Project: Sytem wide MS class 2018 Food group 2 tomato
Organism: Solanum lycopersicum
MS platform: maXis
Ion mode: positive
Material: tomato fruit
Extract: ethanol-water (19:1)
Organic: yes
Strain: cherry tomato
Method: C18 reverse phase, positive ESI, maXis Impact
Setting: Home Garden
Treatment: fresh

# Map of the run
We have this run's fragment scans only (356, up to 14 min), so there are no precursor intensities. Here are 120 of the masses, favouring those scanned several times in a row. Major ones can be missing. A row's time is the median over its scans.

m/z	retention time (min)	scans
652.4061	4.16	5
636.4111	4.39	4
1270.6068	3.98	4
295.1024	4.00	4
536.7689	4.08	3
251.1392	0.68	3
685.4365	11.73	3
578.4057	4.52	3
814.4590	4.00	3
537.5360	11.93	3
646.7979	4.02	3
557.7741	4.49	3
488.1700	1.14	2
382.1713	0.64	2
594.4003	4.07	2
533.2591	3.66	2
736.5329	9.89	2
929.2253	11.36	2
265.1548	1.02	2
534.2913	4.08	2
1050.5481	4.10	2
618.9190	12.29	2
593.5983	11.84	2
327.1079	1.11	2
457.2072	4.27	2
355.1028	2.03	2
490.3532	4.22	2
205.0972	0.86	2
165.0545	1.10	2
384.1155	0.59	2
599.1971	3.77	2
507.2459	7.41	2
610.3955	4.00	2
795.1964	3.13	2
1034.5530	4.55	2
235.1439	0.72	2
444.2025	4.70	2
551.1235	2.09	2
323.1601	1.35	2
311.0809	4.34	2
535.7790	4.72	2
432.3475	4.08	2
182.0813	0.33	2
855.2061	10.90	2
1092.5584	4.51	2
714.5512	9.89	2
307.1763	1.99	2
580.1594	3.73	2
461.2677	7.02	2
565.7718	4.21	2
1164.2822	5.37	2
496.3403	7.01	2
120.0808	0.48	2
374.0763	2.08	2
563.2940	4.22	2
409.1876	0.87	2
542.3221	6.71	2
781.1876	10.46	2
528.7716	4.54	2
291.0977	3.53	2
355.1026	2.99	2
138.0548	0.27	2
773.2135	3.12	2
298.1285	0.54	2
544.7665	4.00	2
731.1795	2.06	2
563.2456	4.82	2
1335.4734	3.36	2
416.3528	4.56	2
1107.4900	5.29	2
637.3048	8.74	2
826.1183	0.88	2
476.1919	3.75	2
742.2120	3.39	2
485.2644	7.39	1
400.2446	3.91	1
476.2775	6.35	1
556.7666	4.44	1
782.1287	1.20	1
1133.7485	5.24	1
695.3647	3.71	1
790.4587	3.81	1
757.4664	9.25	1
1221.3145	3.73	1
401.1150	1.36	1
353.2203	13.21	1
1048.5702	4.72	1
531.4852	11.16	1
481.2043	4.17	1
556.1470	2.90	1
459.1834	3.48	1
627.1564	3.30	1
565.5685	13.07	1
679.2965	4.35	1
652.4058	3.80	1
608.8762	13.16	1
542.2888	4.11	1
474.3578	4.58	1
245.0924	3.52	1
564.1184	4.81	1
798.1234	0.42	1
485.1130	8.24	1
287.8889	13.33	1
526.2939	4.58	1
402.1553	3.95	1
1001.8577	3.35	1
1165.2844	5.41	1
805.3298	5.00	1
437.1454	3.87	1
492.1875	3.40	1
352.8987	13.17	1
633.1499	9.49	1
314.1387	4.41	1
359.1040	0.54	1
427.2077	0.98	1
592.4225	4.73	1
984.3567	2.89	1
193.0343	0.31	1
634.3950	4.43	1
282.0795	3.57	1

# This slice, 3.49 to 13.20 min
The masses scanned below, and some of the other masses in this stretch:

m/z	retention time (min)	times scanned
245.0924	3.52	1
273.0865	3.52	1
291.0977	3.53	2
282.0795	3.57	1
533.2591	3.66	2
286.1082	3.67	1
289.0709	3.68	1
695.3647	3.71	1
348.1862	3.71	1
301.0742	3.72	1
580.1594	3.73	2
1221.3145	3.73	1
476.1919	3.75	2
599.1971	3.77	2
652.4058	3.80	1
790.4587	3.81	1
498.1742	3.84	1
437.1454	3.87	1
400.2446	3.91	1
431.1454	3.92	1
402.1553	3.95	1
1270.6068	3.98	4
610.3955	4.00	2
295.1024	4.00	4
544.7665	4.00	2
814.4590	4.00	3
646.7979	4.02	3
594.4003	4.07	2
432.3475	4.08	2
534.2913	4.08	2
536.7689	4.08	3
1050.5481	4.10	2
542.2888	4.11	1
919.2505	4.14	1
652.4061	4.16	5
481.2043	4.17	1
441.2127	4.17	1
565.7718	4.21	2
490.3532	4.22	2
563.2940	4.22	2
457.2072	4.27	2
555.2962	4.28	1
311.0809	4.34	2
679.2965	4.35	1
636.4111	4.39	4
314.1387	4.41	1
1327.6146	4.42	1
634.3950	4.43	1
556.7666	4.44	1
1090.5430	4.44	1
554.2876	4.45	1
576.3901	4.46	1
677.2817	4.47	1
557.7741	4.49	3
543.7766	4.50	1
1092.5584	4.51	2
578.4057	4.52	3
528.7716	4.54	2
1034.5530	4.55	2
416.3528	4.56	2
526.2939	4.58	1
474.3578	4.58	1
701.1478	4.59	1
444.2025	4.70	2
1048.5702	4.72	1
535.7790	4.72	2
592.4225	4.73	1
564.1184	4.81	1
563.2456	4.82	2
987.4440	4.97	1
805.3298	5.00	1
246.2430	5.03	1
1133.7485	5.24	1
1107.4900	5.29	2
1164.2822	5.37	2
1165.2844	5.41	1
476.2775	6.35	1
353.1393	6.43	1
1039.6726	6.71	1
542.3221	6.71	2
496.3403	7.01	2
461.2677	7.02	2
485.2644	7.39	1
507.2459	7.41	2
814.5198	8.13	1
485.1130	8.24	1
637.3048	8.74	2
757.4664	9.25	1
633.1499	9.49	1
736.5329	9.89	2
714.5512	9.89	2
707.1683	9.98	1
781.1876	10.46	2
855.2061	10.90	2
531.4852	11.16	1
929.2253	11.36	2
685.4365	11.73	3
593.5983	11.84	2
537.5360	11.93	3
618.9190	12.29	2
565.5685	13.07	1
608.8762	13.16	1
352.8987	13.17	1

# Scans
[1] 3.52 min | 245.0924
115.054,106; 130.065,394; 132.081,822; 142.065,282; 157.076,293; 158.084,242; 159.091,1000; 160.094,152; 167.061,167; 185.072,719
Composition C13H13N2O3+; not identified further. Class: Indoles and derivatives.
Peak assignments:
  m/z 115.054 C9H7+ loss of C4H6N2O3
  m/z 130.065 C9H8N+ loss of C4H5NO3
  m/z 132.081 C9H10N+ loss of C4H3NO3
  m/z 142.065 C10H8N+ loss of C3H5NO3
  m/z 157.076 C10H9N2+ loss of C3H4O3
  m/z 158.084 C10H10N2+•
  m/z 159.091 C10H11N2+ loss of C3H2O3
  m/z 167.061 C11H7N2+ loss of C2H6O3
  m/z 185.072 C11H9N2O+ loss of C2H4O2

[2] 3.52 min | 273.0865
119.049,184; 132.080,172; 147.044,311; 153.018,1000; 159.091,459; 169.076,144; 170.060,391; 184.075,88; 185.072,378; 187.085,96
Ion formula probably C14H13N2O4+. This ion alone may not settle the call.
Peak assignments:
  m/z 119.049 C8H7O+ loss of C6H6N2O3
  m/z 132.080 C9H10N+ loss of C5H3NO4
  m/z 147.044 C9H7O2+ loss of C5H6N2O2
  m/z 153.018 C7H5O4+ loss of C7H8N2
  m/z 159.091 C10H11N2+ loss of C4H2O4
  m/z 169.076 C11H9N2+ loss of C3H4O4
  m/z 170.060 C11H8NO+ loss of C3H5NO3
  m/z 185.072 C11H9N2O+ loss of C3H4O3

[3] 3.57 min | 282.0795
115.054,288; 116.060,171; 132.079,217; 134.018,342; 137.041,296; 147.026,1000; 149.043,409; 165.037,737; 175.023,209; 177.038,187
Ion formula probably C13H16NO4S+.
Peak assignments:
  m/z 115.054 C9H7+ loss of C4H9NO4S
  m/z 134.018 C8H6S+•
  m/z 137.041 C8H9S+ loss of C5H7NO4
  m/z 147.026 C9H7S+ loss of C4H9NO4
  m/z 149.043 C9H9S+ loss of C4H7NO4
  m/z 165.037 C9H9OS+ loss of C4H7NO3

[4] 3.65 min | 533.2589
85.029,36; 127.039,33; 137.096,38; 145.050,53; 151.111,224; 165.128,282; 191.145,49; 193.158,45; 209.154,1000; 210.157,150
Composition C25H41O12+; not identified further. Class: Fatty Acyls.
Peak assignments:
  m/z 145.050 C6H9O4+
  m/z 151.111 C10H15O+
  m/z 165.128 C11H17O+
  m/z 209.154 C13H21O2+

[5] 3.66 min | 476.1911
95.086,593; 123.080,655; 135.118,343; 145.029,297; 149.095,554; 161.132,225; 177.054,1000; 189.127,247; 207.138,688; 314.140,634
Composition C24H30NO9+; not identified further.
Peak assignments:
  m/z 95.086 C7H11+
  m/z 123.080 C8H11O+
  m/z 145.029 C9H5O2+
  m/z 149.095 C10H13O+
  m/z 161.132 C12H17+
  m/z 177.054 C10H9O3+
  m/z 189.127 C13H17O+
  m/z 207.138 C13H19O2+

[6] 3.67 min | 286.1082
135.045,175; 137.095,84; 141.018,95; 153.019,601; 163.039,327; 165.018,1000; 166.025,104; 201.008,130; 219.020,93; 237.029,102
Ranked ion formulas (unconfirmed): C16H16NO4+, score 0.61. Top candidate: [M+H]+ of C16H15NO4. Assuming C16H16NO4+: peaks explained: 165.018 C8H5O4+, 163.039 C9H7O3+, 153.019 C7H5O4+, 141.018 C6H5O4+. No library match.

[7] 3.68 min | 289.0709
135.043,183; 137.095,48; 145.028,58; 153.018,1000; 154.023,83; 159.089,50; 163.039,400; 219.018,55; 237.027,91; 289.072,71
Likely Eriodictyol, O=C1CC(c2ccc(O)c(O)c2)Oc2cc(O)cc(O)c21 or a close isomer (C15H12O6, [M+H]+). Class: Linear 1,3-diarylpropanoids.
Peak assignments:
  m/z 135.043 C8H7O2+ loss of C7H6O4
  m/z 145.028 C9H5O2+ loss of C6H8O4
  m/z 153.018 C7H5O4+ loss of C8H8O2
  m/z 163.039 C9H7O3+ loss of C6H6O3
  m/z 289.072 C15H13O6+ precursor
Ranked candidates for C15H12O6 [M+H]+:
  Eriodictyol, O=C1CC(c2ccc(O)c(O)c2)Oc2cc(O)cc(O)c21, p=0.22
  2',3,4,4',6'-pentahydroxychalcone, O=C(C=Cc1ccc(O)c(O)c1)c1c(O)cc(O)cc1O, p=0.22
  none of these, p=0.56

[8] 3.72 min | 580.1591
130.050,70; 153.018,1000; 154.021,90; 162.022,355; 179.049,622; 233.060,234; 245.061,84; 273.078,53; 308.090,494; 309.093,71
Composition C25H30N3O11S+; not identified further. Class: Carboxylic acids and derivatives.
Peak assignments:
  m/z 130.050 C5H8NO3+
  m/z 153.018 C7H5O4+
  m/z 162.022 C5H8NO3S+
  m/z 233.060 C16H9O2+

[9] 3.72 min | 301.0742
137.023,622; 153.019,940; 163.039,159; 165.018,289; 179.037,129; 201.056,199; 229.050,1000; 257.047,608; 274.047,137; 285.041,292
Ranked ion formulas (unconfirmed): C13H17O6S+, score 0.15. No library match.

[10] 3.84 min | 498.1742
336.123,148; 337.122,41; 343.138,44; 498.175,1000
[M+Na]+ of C24H29NO9; a weak lead is N-feruloyl tyramine-4-O-glucoside, COc1cc(C=CC(=O)NCCc2ccc(OC3OC(CO)C(O)C(O)C3O)cc2)ccc1O or something close to it. Class: Organooxygen compounds. A better scan would help confirm this.
Peak assignments:
  m/z 336.123 C20H18NO4+
  m/z 343.138 C16H23O8+ loss of C8H6NNaO
  m/z 498.175 C24H29NNaO9+ precursor
Ranked candidates for C24H29NO9 [M+Na]+:
  N-feruloyl tyramine-4-O-glucoside, COc1cc(C=CC(=O)NCCc2ccc(OC3OC(CO)C(O)C(O)C3O)cc2)ccc1O, p=0.20
  COc1cc(C=CC(=O)NCCc2ccc(O)cc2)ccc1OC1OC(CO)C(O)C(O)C1O, p=0.04
  COc1cc(CCNC(=O)C=Cc2ccc(OC3OC(CO)C(O)C(O)C3O)cc2)ccc1O, p=0.03
  none of these, p=0.73

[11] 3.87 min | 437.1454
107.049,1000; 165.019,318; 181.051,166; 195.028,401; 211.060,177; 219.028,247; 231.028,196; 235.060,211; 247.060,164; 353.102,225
Likely Nothofagin, O=C(CCc1ccc(O)cc1)c1c(O)cc(O)c(C2OC(CO)C(O)C(O)C2O)c1O or a close isomer (C21H24O10, [M+H]+).
Peak assignments:
  m/z 107.049 C7H7O+
  m/z 165.019 C8H5O4+
  m/z 195.028 C9H7O5+
  m/z 211.060 C10H11O5+
  m/z 219.028 C11H7O5+
  m/z 235.060 C12H11O5+
  m/z 247.060 C13H11O5+ loss of C8H14O5
  m/z 353.102 C20H17O6+
Ranked candidates for C21H24O10 [M+H]+:
  Nothofagin, O=C(CCc1ccc(O)cc1)c1c(O)cc(O)c(C2OC(CO)C(O)C(O)C2O)c1O, p=0.29
  none of these, p=0.71

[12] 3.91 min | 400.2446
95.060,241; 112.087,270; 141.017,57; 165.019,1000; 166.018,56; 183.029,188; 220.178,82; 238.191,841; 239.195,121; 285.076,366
Precursor loses C6H10O5 to 238.191. Fragments with one fitting formula: 112.087 C5H10N3+, 95.060 C5H7N2+. No formula scored well. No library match.

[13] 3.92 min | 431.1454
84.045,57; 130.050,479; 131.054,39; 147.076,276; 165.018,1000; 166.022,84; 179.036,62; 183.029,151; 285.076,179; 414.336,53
Ion C21H23N2O8+, likely [M+H]+ of C21H22N2O8; structure open. Class: Flavonoids.
Peak assignments:
  m/z 84.045 C4H6NO+
  m/z 130.050 C5H8NO3+
  m/z 147.076 C5H11N2O3+
  m/z 165.018 C8H5O4+
  m/z 183.029 C8H7O5+
  m/z 285.076 C16H13O5+ loss of C5H10N2O3

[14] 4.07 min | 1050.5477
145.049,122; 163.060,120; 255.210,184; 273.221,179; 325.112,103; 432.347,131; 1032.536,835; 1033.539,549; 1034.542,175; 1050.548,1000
Ion C50H84NO22+, likely [M+H]+ of C50H83NO22; structure open. Class: Steroids and steroid derivatives.
Peak assignments:
  m/z 145.049 C6H9O4+
  m/z 163.060 C6H11O5+
  m/z 255.210 C19H27+
  m/z 273.221 C19H29O+
  m/z 325.112 C12H21O10+
  m/z 432.347 C27H46NO3+
  m/z 1032.536 C50H82NO21+ loss of H2O
  m/z 1050.548 C50H84NO22+ precursor
Ranked candidates for C50H83NO22 [M+H]+:
  Lycoperoside H, CC1CNC2C(C)C3C(CC4C5CCC6CC(OC7OC(CO)C(OC8OC(CO)C(O)C(OC9OCC(O)C(O)C9O)C8OC8OC(CO)C(O)C(O)C8O)C(O)C7O)CCC6(C)C5CCC43C)OC2(O)C1, p=0.18
  CC1CNC2(OC3CC4C5CCC6CC(OC7OC(CO)C(OC8OC(CO)C(O)C(OC9OCC(O)C(O)C9O)C8OC8OC(CO)C(O)C(O)C8O)C(O)C7O)CCC6(C)C5CCC4(C)C3C2C)C(O)C1 (in silico), p=0.15
  none of these, p=0.67

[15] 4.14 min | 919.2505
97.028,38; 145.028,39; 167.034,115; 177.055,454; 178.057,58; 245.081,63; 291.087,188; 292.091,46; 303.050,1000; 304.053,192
Composition C42H47O23+; not identified further. Class: Flavonoids.
Peak assignments:
  m/z 167.034 C8H7O4+
  m/z 177.055 C10H9O3+
  m/z 245.081 C14H13O4+
  m/z 291.087 C15H15O6+
  m/z 303.050 C15H11O7+

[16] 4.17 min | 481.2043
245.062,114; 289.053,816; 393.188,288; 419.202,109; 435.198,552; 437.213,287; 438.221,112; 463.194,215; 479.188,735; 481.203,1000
Ion C22H34NaO10+, likely [M+Na]+ of C22H34O10; structure open.
Peak assignments:
  m/z 289.053 C9H14NaO9+ loss of C13H20O
  m/z 393.188 C19H30NaO7+ loss of C3H4O3
  m/z 419.202 C21H32NaO7+ loss of CH2O3
  m/z 435.198 C21H32NaO8+ loss of CH2O2
  m/z 437.213 C21H34NaO8+ loss of CO2
  m/z 463.194 C22H32NaO9+ loss of H2O
  m/z 481.203 C22H34NaO10+ precursor

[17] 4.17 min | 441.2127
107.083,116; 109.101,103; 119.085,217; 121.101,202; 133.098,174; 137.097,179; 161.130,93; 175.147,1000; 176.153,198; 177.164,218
Fragments with one fitting formula: 121.101 C9H13+, 119.085 C9H11+, 109.101 C8H13+. No formula scored well. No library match.

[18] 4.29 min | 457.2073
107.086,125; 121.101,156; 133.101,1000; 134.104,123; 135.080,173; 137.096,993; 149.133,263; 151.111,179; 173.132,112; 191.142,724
Composition C22H33O10+; not identified further. Class: Fatty Acyls.
Peak assignments:
  m/z 107.086 C8H11+
  m/z 121.101 C9H13+
  m/z 133.101 C10H13+
  m/z 135.080 C9H11O+
  m/z 137.096 C9H13O+
  m/z 149.133 C11H17+
  m/z 151.111 C10H15O+
  m/z 173.132 C13H17+
  m/z 191.142 C13H19O+

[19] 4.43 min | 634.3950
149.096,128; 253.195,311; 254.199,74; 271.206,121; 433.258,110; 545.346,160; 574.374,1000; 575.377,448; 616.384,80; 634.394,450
Ion C35H56NO9+, likely [M+H]+ of C35H55NO9; structure open. Class: Steroids and steroid derivatives.
Peak assignments:
  m/z 149.096 C10H13O+
  m/z 253.195 C19H25+
  m/z 271.206 C19H27O+
  m/z 433.258 C25H37O6+
  m/z 545.346 C32H49O7+ loss of C3H7NO2
  m/z 574.374 C33H52NO7+ loss of C2H4O2
  m/z 616.384 C35H54NO8+ loss of H2O
  m/z 634.394 C35H56NO9+ precursor
Ranked candidates for C35H55NO9 [M+H]+:
  CC(=O)OC1CC(C)CNC12OC1CC3C4CC=C5CC(OC6OC(CO)C(O)C(O)C6O)CCC5(C)C4CCC3(C)C1C2C (in silico), p=0.19
  none of these, p=0.81

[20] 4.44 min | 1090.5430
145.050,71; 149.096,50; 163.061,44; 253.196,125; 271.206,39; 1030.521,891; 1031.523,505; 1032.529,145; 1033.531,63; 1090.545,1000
Ion C52H84NO23+, likely [M+H]+ of C52H83NO23; structure open.
Peak assignments:
  m/z 145.050 C6H9O4+
  m/z 149.096 C10H13O+
  m/z 163.061 C6H11O5+
  m/z 271.206 C19H27O+
  m/z 1030.521 C50H80NO21+ loss of C2H4O2
Ranked candidates for C52H83NO23 [M+H]+:
  CC(=O)OC1CC(C)CNC12OC1CC3C4CC=C5CC(OC6OC(CO)C(OC7OC(CO)C(O)C(OC8OCC(O)C(O)C8O)C7OC7OC(CO)C(O)C(O)C7O)C(O)C6O)CCC5(C)C4CCC3(C)C1C2C (in silico), p=0.20
  none of these, p=0.80

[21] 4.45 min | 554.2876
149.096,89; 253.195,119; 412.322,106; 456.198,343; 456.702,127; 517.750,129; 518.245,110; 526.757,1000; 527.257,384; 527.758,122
Fragments with one fitting formula: 149.096 C10H13O+. No formula scored well. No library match.

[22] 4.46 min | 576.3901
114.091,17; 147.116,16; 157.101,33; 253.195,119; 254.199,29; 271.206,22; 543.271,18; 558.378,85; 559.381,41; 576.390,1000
Composition C33H54NO7+; not identified further. Class: Steroids and steroid derivatives.
Peak assignments:
  m/z 114.091 C6H12NO+
  m/z 147.116 C11H15+
  m/z 157.101 C12H13+
  m/z 253.195 C19H25+
  m/z 271.206 C19H27O+
  m/z 558.378 C33H52NO6+ loss of H2O
  m/z 576.390 C33H54NO7+ precursor

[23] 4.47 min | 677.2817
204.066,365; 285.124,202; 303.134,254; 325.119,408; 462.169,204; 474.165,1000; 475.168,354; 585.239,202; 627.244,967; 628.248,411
Ion C35H41N4O10+, likely [M+H]+ of C35H40N4O10; structure open. Class: Tetrapyrroles and derivatives.
Peak assignments:
  m/z 204.066 C11H10NO3+
  m/z 285.124 C16H17N2O3+
  m/z 303.134 C16H19N2O4+
  m/z 325.119 C18H17N2O4+
  m/z 462.169 C27H26O7+•
  m/z 474.165 C26H24N3O6+
  m/z 627.244 C34H35N4O8+
Ranked candidates for C35H40N4O10 [M+H]+:
  Ep-PxB-3, COC(=O)C1C(=O)c2c([nH]c(Cc3[nH]c(C=O)c(C)c3CCO)c2C)C1c1[nH]c(C=C2NC(=O)C(C(O)CO)=C2C)c(C)c1CCC(=O)O (in silico), p=0.11
  none of these, p=0.89

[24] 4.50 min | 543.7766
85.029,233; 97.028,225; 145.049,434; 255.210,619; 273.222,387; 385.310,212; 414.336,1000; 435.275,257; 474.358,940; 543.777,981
Fragments with one fitting formula: 97.028 C5H5O2+. No formula scored well. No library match.

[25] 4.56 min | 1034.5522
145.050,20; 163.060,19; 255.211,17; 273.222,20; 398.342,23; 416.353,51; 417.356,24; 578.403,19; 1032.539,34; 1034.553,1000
Composition C50H84NO21+; not identified further. Class: Steroids and steroid derivatives.
Peak assignments:
  m/z 145.050 C6H9O4+
  m/z 163.060 C6H11O5+
  m/z 255.211 C19H27+
  m/z 273.222 C19H29O+
  m/z 398.342 C27H44NO+
  m/z 416.353 C27H46NO2+
  m/z 578.403 C33H56NO7+
  m/z 1034.553 C50H84NO21+ precursor

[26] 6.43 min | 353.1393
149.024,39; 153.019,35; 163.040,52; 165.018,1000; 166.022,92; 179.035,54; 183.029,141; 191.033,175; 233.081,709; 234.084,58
Ion C21H21O5+, likely [M+H]+ of C21H20O5; structure open.
Peak assignments:
  m/z 165.018 C8H5O4+ loss of C13H16O
  m/z 179.035 C9H7O4+ loss of C12H14O
  m/z 183.029 C8H7O5+ loss of C13H14
  m/z 191.033 C10H7O4+ loss of C11H14O
  m/z 233.081 C13H13O4+ loss of C8H8O

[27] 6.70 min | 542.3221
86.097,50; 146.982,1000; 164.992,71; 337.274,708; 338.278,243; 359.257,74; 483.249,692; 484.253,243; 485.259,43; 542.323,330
Ion C26H50NNaO7P+, likely [M+Na]+ of C26H50NO7P; structure open. Class: Glycerophospholipids.
Peak assignments:
  m/z 146.982 C2H5NaO4P+
  m/z 164.992 C2H7NaO5P+
  m/z 337.274 C21H37O3+
  m/z 483.249 C23H41NaO7P+ loss of C3H9N
  m/z 542.323 C26H50NNaO7P+ precursor

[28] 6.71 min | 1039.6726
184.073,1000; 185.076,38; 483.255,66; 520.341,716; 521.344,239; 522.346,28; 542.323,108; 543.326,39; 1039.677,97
Comes out with scan 27, and the two masses fit one molecule, C26H50NO7P, as [M+Na]+ there and [2M+H]+ here. So this ion is probably C52H101N2O14P2+.

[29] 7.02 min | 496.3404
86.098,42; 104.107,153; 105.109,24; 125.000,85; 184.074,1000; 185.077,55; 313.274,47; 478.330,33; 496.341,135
Fragments are those of a lysophosphatidylcholine. Mass fits LPC 16:0, C24H50NO7P, as [M+H]+.
Peak assignments:
  m/z 104.107 C5H14NO+
  m/z 125.000 C2H6O4P+
  m/z 184.074 C5H15NO4P+
  m/z 313.274 C19H37O3+ loss of C5H14NO4P
  m/z 496.341 C24H51NO7P+ precursor

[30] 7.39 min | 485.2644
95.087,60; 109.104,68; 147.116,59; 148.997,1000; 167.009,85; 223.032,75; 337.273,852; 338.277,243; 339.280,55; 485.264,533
[M+Na]+ of C23H43O7P; a weak lead is CCCCCC=CCC=CCCCCCCCC(=O)OCC(O)COP(=O)(O)OCC or something close to it. Class: Glycerophospholipids.
Peak assignments:
  m/z 147.116 C11H15+
  m/z 148.997 C2H7NaO4P+
  m/z 167.009 C2H9NaO5P+
  m/z 337.273 C21H37O3+ loss of C2H6NaO4P
  m/z 485.264 C23H43NaO7P+ precursor
Ranked candidates for C23H43O7P [M+Na]+:
  CCCCCC=CCC=CCCCCCCCC(=O)OCC(O)COP(=O)(O)OCC, p=0.35
  CCCCCC=CCC=CCCCCCCCC(=O)OCC(O)COP(=O)(OC)OC (in silico), p=0.07
  none of these, p=0.58

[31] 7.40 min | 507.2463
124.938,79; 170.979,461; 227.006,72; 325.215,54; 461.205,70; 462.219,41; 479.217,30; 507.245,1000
Appears at about the same time as scan 30, and the two masses fit one molecule, C23H43O7P, as [M+Na]+ there and [M+2Na-H]+ here. Going by this scan only: Precursor loses C2H6O to 461.205. Ranked ion formulas (unconfirmed): C27H36N2NaO6+, score 0.11. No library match.

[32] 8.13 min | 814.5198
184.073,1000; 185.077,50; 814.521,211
Ion formula probably C43H77NO11P+. Class: Glycerophospholipids.
Peak assignments:
  m/z 184.073 C5H15NO4P+
  m/z 814.521 C43H77NO11P+ precursor

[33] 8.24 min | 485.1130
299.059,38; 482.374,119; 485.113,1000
Ion formula probably C23H21F3N2NaO3S+. This ion alone may not settle the call.

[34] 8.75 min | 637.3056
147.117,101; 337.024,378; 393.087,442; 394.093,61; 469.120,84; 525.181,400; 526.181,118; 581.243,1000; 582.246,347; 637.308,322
Ion formula probably C33H51O8P2+.
Peak assignments:
  m/z 147.117 C11H15+
  m/z 337.024 C11H15O8P2+
  m/z 393.087 C15H23O8P2+
  m/z 525.181 C25H35O8P2+ loss of C8H16
  m/z 581.243 C29H43O8P2+ loss of C4H8
  m/z 637.308 C33H51O8P2+ precursor
Ranked candidates for C33H50O8P2 [M+H]+:
  CC(C)(C)c1ccc(OP2(=O)OCC3(CO2)COP(=O)(Oc2ccc(C(C)(C)C)cc2C(C)(C)C)OC3)c(C(C)(C)C)c1, p=0.47
  none of these, p=0.53

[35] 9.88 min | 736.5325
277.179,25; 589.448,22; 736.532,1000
Ion formula probably C40H75NNaO9+. A better scan would help confirm this.
Peak assignments:
  m/z 277.179 C17H25O3+
  m/z 736.532 C40H75NNaO9+ precursor

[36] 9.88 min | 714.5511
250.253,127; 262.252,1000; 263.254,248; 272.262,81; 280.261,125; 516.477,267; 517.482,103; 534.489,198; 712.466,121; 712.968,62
Ion C40H76NO9+, likely [M+H]+ of C40H75NO9; structure open. Class: Sphingolipids. A better scan would help confirm this.
Peak assignments:
  m/z 250.253 C17H32N+
  m/z 262.252 C18H32N+
  m/z 516.477 C34H62NO2+ loss of C6H14O7
  m/z 534.489 C34H64NO3+ loss of C6H12O6

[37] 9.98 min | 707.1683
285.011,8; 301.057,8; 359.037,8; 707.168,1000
Likely siloxane background ion. A better scan would help confirm this.

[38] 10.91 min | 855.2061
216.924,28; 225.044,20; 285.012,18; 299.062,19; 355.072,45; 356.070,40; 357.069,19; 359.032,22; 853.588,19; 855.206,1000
Likely siloxane background ion.

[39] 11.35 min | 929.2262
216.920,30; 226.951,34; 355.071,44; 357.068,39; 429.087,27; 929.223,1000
Likely siloxane background ion. A better scan would help confirm this.

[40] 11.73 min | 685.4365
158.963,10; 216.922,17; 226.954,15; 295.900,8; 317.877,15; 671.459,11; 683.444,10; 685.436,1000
Composition C42H63NaO4P+; not identified further. This ion alone may not settle the call.

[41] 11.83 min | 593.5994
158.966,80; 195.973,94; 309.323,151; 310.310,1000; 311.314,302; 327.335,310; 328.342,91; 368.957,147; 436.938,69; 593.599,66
[M+H]+ of C38H76N2O2; a weak lead is CCCCCCCCCCCCCCCCCC(=O)NCCNC(=O)CCCCCCCCCCCCCCCCC or something close to it. A better scan would help confirm this.
Peak assignments:
  m/z 310.310 C20H40NO+
  m/z 593.599 C38H77N2O2+ precursor

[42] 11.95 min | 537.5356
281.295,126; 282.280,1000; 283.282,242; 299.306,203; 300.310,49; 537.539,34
[M+H]+ of C34H68N2O2; a weak lead is N-[2-(hexadecanoylamino)ethyl]hexadecanamide, CCCCCCCCCCCCCCCC(=O)NCCNC(=O)CCCCCCCCCCCCCCC or something close to it. Class: Fatty Acyls.
Peak assignments:
  m/z 281.295 C18H37N2+
  m/z 282.280 C18H36NO+
  m/z 299.306 C18H39N2O+
  m/z 537.539 C34H69N2O2+ precursor

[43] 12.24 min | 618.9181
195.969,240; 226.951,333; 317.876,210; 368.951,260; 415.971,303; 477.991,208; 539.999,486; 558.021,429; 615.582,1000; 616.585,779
Likely inorganic or metal-containing ion. A better scan would help confirm this.

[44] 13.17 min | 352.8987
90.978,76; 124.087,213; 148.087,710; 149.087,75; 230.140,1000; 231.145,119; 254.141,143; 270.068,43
Fragments with one fitting formula: 148.087 C8H10N3+, 124.087 C6H10N3+. No formula scored well. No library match.

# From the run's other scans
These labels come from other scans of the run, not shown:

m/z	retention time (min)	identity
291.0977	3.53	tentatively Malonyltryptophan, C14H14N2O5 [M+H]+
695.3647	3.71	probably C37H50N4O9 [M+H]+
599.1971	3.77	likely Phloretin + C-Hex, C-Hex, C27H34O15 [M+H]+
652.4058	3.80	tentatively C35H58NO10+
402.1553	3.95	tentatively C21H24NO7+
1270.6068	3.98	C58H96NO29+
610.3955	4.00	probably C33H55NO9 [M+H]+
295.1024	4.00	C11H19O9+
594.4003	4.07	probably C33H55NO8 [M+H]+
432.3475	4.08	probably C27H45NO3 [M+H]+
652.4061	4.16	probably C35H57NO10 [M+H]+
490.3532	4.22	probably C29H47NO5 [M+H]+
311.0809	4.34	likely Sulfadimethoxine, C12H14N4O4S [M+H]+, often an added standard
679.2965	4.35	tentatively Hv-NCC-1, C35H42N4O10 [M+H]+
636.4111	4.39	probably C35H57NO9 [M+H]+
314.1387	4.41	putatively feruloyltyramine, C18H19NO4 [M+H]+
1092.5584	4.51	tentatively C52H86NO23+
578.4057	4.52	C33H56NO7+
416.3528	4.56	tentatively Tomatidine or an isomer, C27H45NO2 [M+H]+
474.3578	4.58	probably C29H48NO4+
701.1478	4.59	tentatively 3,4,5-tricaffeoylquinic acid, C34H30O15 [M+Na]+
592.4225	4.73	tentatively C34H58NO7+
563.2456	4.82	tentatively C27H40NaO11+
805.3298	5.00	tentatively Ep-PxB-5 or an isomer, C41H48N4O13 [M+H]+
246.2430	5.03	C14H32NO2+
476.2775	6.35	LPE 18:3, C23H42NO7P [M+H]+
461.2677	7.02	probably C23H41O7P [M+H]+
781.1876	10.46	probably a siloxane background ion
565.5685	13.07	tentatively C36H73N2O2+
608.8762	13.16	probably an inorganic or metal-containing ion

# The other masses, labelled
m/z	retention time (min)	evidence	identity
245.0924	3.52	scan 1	C13H13N2O3+
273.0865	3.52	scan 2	tentatively C14H13N2O4+
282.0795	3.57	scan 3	tentatively C13H16NO4S+
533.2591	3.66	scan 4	C25H41O12+
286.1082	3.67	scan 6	unlabelled
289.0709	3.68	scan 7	likely Eriodictyol or an isomer, C15H12O6 [M+H]+
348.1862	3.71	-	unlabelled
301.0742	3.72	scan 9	unlabelled
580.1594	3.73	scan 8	C25H30N3O11S+
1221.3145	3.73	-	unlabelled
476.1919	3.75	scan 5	C24H30NO9+
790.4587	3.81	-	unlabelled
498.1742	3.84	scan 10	tentatively N-feruloyl tyramine-4-O-glucoside or an isomer, C24H29NO9 [M+Na]+
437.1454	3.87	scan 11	likely Nothofagin or an isomer, C21H24O10 [M+H]+
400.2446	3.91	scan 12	unlabelled
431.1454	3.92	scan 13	probably C21H22N2O8 [M+H]+
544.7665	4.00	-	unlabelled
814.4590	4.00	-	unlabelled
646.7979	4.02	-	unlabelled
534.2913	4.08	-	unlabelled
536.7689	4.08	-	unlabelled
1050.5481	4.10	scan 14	probably C50H83NO22 [M+H]+
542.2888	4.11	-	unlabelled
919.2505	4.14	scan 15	C42H47O23+
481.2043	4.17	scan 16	probably C22H34O10 [M+Na]+
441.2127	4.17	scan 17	unlabelled
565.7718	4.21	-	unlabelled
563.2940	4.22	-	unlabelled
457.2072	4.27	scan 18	C22H33O10+
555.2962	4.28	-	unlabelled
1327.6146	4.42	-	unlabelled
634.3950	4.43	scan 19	probably C35H55NO9 [M+H]+
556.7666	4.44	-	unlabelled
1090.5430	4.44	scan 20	probably C52H83NO23 [M+H]+
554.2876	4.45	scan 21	unlabelled
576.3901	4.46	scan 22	C33H54NO7+
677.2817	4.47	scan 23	probably C35H40N4O10 [M+H]+
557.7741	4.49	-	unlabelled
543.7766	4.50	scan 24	unlabelled
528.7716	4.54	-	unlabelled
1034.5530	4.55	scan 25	C50H84NO21+
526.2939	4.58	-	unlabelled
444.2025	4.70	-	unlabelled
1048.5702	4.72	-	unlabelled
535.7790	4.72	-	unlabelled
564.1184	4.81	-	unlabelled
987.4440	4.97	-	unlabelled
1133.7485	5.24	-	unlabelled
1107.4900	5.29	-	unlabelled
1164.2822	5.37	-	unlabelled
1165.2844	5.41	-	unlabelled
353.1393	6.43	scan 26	probably C21H20O5 [M+H]+
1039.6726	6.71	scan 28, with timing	probably [2M+H]+ of the molecule that gives 542.3221 (C26H50NO7P)
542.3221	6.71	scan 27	probably C26H50NO7P [M+Na]+
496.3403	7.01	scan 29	LPC 16:0, C24H50NO7P [M+H]+
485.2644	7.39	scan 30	tentatively CCCCCC=CCC=CCCCCCCCC(=O)OCC(O)COP(=O)(O)OCC or an isomer, C23H43O7P [M+Na]+
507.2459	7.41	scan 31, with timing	probably [M+2Na-H]+ of the molecule that gives 485.2644 (tentatively CCCCCC=CCC=CCCCCCCCC(=O)OCC(O)COP(=O)(O)OCC or an isomer)
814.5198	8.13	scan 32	tentatively C43H77NO11P+
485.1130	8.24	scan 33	tentatively C23H21F3N2NaO3S+
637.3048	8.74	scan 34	tentatively C33H51O8P2+
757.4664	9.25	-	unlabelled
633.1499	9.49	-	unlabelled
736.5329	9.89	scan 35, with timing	probably [M+Na]+ of the molecule that gives 714.5512 (C40H75NO9)
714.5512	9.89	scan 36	probably C40H75NO9 [M+H]+
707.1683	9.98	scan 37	probably a siloxane background ion
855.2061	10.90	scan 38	probably a siloxane background ion
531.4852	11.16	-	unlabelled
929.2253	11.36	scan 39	probably a siloxane background ion
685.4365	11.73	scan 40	probably C42H63NaO4P+
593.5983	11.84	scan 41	tentatively CCCCCCCCCCCCCCCCCC(=O)NCCNC(=O)CCCCCCCCCCCCCCCCC or an isomer, C38H76N2O2 [M+H]+, usually a lab contaminant
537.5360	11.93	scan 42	tentatively N-[2-(hexadecanoylamino)ethyl]hexadecanamide or an isomer, C34H68N2O2 [M+H]+, usually a lab contaminant
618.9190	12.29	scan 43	probably an inorganic or metal-containing ion
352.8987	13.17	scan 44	unlabelled

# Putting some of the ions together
- At 6.71 min, 2 masses probably come from one molecule, C26H50NO7P: 542.3221 [M+Na]+ and 1039.6726 [2M+H]+.
- At 7.39 min, 2 masses probably come from one molecule, tentatively CCCCCC=CCC=CCCCCCCCC(=O)OCC(O)COP(=O)(O)OCC or an isomer (C23H43O7P): 485.2644 [M+Na]+ and 507.2459 [M+2Na-H]+.
- At 9.89 min, 2 masses probably come from one molecule, C40H75NO9: 714.5512 [M+H]+ and 736.5329 [M+Na]+.